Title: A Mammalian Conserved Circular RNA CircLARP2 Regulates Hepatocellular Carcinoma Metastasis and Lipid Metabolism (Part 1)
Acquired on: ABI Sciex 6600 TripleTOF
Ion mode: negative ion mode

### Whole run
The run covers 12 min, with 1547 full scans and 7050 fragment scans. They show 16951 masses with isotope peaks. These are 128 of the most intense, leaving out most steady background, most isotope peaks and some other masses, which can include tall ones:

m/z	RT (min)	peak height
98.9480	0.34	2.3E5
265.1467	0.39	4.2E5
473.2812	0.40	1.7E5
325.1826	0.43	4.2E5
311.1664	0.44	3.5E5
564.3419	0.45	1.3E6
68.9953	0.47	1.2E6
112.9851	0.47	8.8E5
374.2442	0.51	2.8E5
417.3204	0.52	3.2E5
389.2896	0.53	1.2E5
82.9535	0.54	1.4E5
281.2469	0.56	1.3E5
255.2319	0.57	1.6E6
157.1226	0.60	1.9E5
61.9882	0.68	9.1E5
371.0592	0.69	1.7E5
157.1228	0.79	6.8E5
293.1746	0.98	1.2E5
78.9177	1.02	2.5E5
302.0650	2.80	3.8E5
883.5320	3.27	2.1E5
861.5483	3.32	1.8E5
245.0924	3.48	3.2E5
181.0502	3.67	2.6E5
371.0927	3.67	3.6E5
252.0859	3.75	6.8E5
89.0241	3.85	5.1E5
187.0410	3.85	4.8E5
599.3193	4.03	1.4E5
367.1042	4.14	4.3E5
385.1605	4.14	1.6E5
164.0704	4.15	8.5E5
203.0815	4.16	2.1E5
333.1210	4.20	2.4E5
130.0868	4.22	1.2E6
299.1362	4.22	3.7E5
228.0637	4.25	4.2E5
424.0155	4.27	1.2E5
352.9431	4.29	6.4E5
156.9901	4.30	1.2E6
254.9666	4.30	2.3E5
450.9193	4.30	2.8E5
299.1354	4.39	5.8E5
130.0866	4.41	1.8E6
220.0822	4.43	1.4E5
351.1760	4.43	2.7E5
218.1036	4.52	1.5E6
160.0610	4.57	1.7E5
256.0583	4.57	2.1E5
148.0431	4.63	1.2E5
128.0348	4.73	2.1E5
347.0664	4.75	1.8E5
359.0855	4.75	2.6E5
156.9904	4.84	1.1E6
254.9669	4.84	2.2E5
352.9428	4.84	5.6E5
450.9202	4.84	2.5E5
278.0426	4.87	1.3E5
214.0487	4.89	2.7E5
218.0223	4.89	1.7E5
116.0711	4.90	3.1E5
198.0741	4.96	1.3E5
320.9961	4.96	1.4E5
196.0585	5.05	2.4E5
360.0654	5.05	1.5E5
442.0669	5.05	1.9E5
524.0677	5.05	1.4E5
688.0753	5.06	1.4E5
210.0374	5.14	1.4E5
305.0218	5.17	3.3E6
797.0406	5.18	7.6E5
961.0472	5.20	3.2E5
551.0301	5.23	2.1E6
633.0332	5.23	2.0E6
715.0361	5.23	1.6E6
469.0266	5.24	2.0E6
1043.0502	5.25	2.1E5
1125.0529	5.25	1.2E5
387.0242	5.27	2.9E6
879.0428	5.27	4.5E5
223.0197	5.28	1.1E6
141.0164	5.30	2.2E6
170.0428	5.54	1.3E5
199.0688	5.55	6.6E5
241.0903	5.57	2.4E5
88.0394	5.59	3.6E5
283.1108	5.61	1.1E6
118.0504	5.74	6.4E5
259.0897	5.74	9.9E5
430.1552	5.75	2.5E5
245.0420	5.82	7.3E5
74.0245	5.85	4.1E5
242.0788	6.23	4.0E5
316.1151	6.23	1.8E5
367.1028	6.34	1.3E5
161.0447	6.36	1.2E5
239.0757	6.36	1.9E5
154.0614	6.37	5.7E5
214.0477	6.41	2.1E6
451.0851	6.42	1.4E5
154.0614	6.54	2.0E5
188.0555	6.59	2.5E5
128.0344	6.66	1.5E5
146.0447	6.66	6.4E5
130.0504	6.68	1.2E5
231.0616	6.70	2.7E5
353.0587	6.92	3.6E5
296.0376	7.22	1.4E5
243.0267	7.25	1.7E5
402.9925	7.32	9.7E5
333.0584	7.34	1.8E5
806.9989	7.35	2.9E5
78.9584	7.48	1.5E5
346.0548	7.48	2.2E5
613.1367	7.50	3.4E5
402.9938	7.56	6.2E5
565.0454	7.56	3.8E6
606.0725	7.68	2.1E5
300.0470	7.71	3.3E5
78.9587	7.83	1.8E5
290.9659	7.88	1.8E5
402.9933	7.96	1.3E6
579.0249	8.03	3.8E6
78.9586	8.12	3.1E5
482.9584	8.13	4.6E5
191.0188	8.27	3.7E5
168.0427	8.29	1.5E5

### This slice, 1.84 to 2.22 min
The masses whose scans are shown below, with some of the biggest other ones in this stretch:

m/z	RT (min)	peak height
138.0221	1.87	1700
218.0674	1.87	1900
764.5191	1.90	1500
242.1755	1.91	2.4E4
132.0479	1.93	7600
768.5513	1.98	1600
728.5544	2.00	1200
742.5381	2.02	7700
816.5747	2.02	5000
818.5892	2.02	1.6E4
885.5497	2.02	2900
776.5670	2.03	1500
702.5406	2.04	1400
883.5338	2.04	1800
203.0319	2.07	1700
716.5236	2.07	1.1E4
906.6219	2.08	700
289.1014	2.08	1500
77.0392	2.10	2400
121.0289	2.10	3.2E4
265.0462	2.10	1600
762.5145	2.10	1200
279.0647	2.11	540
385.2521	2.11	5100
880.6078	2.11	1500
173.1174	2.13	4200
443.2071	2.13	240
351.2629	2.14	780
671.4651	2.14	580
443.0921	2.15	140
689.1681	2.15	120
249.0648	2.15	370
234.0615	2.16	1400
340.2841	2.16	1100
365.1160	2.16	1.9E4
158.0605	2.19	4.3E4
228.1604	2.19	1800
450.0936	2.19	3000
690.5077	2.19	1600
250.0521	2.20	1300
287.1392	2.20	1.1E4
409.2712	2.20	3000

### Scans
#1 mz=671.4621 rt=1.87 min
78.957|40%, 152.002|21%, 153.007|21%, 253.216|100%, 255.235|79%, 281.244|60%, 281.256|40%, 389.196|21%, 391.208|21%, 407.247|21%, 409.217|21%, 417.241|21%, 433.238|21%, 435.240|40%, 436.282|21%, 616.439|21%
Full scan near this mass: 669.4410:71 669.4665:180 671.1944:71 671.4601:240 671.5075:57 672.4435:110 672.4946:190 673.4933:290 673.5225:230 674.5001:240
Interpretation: C37H68O8P-; most likely C37H69O8P as [M-H]-. No structure assigned.

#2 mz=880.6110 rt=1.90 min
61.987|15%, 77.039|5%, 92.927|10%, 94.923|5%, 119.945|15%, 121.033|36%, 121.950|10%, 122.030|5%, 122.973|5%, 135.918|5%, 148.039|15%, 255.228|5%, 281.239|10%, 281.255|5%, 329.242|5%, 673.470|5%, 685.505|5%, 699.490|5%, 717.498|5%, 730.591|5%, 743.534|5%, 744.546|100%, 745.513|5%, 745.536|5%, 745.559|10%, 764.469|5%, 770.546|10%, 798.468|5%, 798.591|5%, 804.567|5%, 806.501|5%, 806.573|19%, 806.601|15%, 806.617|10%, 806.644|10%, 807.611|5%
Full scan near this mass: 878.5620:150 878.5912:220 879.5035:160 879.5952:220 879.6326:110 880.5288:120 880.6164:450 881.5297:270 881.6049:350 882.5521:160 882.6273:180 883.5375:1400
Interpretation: Tentative composition C49H87NO10P-. This scan alone may not settle the call.
Assigned peaks: 806.601: C47H85NO7P-; 770.546: C46H77NO6P-; 743.534: C45H76O6P-; 730.591: C45H81NO4P-; 77.039: C6H5-

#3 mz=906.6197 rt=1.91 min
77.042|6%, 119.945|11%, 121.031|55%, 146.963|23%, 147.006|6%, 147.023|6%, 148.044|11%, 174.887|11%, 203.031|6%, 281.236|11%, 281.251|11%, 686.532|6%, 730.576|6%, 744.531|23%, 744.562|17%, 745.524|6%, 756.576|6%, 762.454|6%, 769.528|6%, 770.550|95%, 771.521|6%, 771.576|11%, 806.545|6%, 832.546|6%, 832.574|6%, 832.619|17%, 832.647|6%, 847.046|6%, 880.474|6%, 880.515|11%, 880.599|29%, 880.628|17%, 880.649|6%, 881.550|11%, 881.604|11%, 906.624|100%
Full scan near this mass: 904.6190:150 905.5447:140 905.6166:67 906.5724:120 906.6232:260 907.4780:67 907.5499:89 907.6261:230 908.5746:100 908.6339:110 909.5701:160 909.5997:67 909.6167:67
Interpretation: Tentative composition C51H89NO10P-.
Assigned peaks: 906.624: C51H89NO10P- (precursor); 880.599: C49H87NO10P-; 832.619: C49H87NO7P-; 832.546: C47H79NO9P-; 806.545: C49H77NO6P-; 771.521: C42H76O10P-; 770.550: C46H77NO6P-; 744.531: C44H75NO6P-; 281.251: C18H33O2-; 147.006: CH8O6P-

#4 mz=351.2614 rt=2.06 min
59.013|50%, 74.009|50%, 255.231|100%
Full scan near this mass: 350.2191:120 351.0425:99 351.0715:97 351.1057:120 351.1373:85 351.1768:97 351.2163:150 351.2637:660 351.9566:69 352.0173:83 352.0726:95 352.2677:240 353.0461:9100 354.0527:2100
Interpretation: Ion formula C20H35N2O3-; adduct and structure open. Possibly formed in the source.
Assigned peaks: 255.231: C16H31O2-; 59.013: C2H3O2-

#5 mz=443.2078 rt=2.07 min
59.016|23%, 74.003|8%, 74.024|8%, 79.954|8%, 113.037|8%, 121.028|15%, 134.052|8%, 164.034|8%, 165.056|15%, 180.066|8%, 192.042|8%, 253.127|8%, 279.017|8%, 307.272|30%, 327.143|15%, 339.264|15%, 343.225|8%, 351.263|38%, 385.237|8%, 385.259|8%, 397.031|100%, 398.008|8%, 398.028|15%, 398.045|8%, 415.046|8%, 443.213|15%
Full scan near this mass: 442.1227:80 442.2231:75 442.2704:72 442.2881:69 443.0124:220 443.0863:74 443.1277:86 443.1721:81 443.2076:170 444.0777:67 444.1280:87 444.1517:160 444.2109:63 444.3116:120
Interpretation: Tentative composition C25H31O7-. Some main peaks are unassigned, so the spectrum may be mixed. The spectrum may be mixed.

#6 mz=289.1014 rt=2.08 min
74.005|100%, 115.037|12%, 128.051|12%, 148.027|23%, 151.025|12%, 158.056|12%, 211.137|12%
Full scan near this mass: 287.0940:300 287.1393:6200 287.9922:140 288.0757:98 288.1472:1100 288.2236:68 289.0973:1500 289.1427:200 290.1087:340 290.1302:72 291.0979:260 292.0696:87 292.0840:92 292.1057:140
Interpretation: C15H17N2O2S-; most likely C15H18N2O2S as [M-H]-. No structure assigned. This scan alone may not settle the call.
Chance of each structure for C15H18N2O2S [M-H]-: CC1(C)CN2C(=O)C(NC(=O)Cc3ccccc3)C2S1 (in silico) (18%); not listed (82%)
Assigned peaks: 128.051: C9H6N-

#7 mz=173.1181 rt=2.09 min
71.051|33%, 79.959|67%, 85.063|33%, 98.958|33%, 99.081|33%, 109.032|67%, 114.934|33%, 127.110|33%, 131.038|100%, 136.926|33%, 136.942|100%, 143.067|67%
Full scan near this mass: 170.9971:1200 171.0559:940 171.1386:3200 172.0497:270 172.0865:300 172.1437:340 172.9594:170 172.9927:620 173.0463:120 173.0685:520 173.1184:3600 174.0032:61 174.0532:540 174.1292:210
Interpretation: Tentative composition C9H17O3-. Some main peaks are unassigned, so the spectrum may be mixed.

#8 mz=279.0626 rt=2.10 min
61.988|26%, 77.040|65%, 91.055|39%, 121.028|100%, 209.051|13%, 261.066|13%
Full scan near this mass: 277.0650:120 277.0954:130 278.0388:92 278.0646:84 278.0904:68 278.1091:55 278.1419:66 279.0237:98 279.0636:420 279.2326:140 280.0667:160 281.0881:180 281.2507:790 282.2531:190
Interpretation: By mass alone: 77.040 C6H5-. Formula: undetermined. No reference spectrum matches. The spectrum may be mixed.

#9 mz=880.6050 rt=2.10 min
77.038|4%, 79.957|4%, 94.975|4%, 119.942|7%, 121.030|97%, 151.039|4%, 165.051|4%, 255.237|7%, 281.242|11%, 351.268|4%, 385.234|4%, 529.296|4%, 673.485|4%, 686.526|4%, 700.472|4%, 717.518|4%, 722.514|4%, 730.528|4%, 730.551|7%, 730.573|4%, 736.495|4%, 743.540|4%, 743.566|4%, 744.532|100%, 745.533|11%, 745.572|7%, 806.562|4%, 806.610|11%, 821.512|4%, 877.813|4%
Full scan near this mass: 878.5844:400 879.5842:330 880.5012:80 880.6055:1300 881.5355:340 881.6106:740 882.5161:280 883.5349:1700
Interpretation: Tentatively the lipid PC 40:5 (C48H86NO8P, [M+HCOO]-).
Assigned peaks: 806.610: C47H85NO7P-; 745.572: C42H82O8P-; 744.532: C44H75NO6P-; 121.030: C7H5O2-

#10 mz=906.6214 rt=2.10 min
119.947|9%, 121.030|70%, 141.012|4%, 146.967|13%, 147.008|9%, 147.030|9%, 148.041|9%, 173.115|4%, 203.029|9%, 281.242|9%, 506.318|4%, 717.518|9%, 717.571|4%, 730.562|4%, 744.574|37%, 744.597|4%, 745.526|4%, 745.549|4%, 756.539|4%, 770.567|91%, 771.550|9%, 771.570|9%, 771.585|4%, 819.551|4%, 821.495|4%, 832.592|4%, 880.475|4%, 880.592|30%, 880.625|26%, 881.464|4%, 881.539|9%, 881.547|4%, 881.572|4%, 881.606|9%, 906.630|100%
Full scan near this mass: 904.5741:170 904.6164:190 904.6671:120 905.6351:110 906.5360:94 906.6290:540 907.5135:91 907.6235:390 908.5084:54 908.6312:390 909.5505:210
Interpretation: Tentatively the lipid PC 42:6 (C50H88NO8P, [M+HCOO]-). This scan alone may not settle the call.
Assigned peaks: 906.630: C51H89NO10P- (precursor); 819.551: C47H80O9P-; 148.041: C8H6NO2-; 147.030: C5H7O5-; 121.030: C7H5O2-

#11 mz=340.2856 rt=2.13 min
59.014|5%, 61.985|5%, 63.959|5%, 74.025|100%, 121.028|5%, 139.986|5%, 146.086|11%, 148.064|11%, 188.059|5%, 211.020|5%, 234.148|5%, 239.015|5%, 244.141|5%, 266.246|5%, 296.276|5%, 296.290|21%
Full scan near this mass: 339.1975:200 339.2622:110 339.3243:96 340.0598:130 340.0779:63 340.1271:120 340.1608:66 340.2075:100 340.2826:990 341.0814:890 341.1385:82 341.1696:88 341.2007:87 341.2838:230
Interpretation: Tentatively N-octadecanoyl-glycine, CCCCCCCCCCCCCCCCCC(=O)NCC(=O)O or a related isomer (C20H39NO3, [M-H]-). This scan alone may not settle the call.
Assigned peaks: 121.028: C7H5O2-; 74.025: C2H4NO2-; 59.014: C2H3O2-

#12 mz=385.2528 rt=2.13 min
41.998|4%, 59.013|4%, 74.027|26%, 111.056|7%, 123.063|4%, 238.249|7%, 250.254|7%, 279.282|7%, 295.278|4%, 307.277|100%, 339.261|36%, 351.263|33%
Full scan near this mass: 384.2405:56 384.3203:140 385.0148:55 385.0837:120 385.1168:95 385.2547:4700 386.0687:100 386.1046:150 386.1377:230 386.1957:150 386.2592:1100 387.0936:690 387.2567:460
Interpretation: C20H37N2O3S-; most likely C20H38N2O3S as [M-H]-. No structure assigned.
Assigned peaks: 351.263: C20H35N2O3-; 307.277: C19H35N2O-; 279.282: C18H35N2-; 250.254: C17H32N-; 111.056: C5H7N2O-

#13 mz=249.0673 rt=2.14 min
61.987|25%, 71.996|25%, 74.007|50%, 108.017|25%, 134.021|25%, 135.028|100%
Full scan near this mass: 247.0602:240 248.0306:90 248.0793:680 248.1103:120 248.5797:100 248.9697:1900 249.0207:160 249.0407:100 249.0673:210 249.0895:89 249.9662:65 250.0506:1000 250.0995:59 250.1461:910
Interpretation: Tentative formulas, best first: C10H12F3N2S-, score 0.10. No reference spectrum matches. The spectrum may be mixed.

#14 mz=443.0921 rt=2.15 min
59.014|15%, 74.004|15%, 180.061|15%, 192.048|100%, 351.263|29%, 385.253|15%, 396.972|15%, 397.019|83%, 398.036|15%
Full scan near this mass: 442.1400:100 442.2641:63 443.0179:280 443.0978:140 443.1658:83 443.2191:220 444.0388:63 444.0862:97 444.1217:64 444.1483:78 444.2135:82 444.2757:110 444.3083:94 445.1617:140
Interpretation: Losses from the precursor: C2H7N to 398.036. By mass alone: 59.014 C2H3O2-. Formula: undetermined. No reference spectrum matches.

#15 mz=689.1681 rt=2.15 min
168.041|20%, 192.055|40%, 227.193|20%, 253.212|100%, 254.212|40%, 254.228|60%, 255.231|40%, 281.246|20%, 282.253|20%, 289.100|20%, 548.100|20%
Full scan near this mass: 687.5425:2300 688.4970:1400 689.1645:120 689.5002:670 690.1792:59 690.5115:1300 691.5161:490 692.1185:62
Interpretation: Tentative composition C32H34N4NaO8S2-. Another ion of the same compound would help confirm this. The spectrum may be mixed.

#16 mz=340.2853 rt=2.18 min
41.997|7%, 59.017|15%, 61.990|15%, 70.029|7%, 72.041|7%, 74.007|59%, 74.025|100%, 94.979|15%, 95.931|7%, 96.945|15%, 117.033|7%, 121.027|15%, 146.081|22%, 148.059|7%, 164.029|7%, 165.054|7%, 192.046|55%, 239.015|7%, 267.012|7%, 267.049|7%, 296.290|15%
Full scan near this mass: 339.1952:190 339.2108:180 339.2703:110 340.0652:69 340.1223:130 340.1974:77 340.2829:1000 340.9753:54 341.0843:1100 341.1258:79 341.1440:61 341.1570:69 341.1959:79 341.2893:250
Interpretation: Tentative composition C20H38NO3-. This scan alone may not settle the call. Some main peaks are unassigned, so the spectrum may be mixed.

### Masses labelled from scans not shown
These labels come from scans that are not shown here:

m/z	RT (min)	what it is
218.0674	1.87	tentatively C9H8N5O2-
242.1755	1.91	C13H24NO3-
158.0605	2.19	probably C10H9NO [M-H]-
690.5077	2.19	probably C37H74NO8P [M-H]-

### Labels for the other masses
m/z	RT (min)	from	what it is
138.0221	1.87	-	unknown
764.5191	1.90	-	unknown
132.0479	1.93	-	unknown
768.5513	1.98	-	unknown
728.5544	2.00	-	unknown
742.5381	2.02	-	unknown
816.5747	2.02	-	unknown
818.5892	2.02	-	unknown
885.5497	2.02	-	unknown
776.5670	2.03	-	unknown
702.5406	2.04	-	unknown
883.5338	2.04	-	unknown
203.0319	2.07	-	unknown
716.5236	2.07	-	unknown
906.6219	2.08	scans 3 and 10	tentatively PC 42:6, C50H88NO8P [M+HCOO]-
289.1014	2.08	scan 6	probably C15H18N2O2S [M-H]-
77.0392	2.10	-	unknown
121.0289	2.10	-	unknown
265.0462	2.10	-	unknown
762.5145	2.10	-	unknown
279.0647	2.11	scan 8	unknown
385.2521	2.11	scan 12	probably C20H38N2O3S [M-H]-
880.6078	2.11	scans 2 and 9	tentatively PC 40:5, C48H86NO8P [M+HCOO]-
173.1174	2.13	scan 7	tentatively C9H17O3- (the spectrum may be mixed)
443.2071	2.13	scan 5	tentatively C25H31O7- (the spectrum may be mixed)
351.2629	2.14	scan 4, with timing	C20H35N2O3-, probably an in-source fragment of the molecule that gives 385.2521 (C20H38N2O3S)
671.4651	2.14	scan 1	probably C37H69O8P [M-H]-
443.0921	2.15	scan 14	unknown
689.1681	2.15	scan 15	tentatively C32H34N4NaO8S2- (the spectrum may be mixed)
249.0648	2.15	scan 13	unknown
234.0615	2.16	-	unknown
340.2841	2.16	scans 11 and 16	tentatively N-octadecanoyl-glycine or an isomer, C20H39NO3 [M-H]-
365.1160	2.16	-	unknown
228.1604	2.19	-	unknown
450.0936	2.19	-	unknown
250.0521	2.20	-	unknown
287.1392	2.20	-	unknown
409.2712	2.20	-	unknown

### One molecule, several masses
- At 2.11 min, 2 masses probably come from one molecule, C20H38N2O3S: 385.2521 [M-H]- and 351.2629 fragment.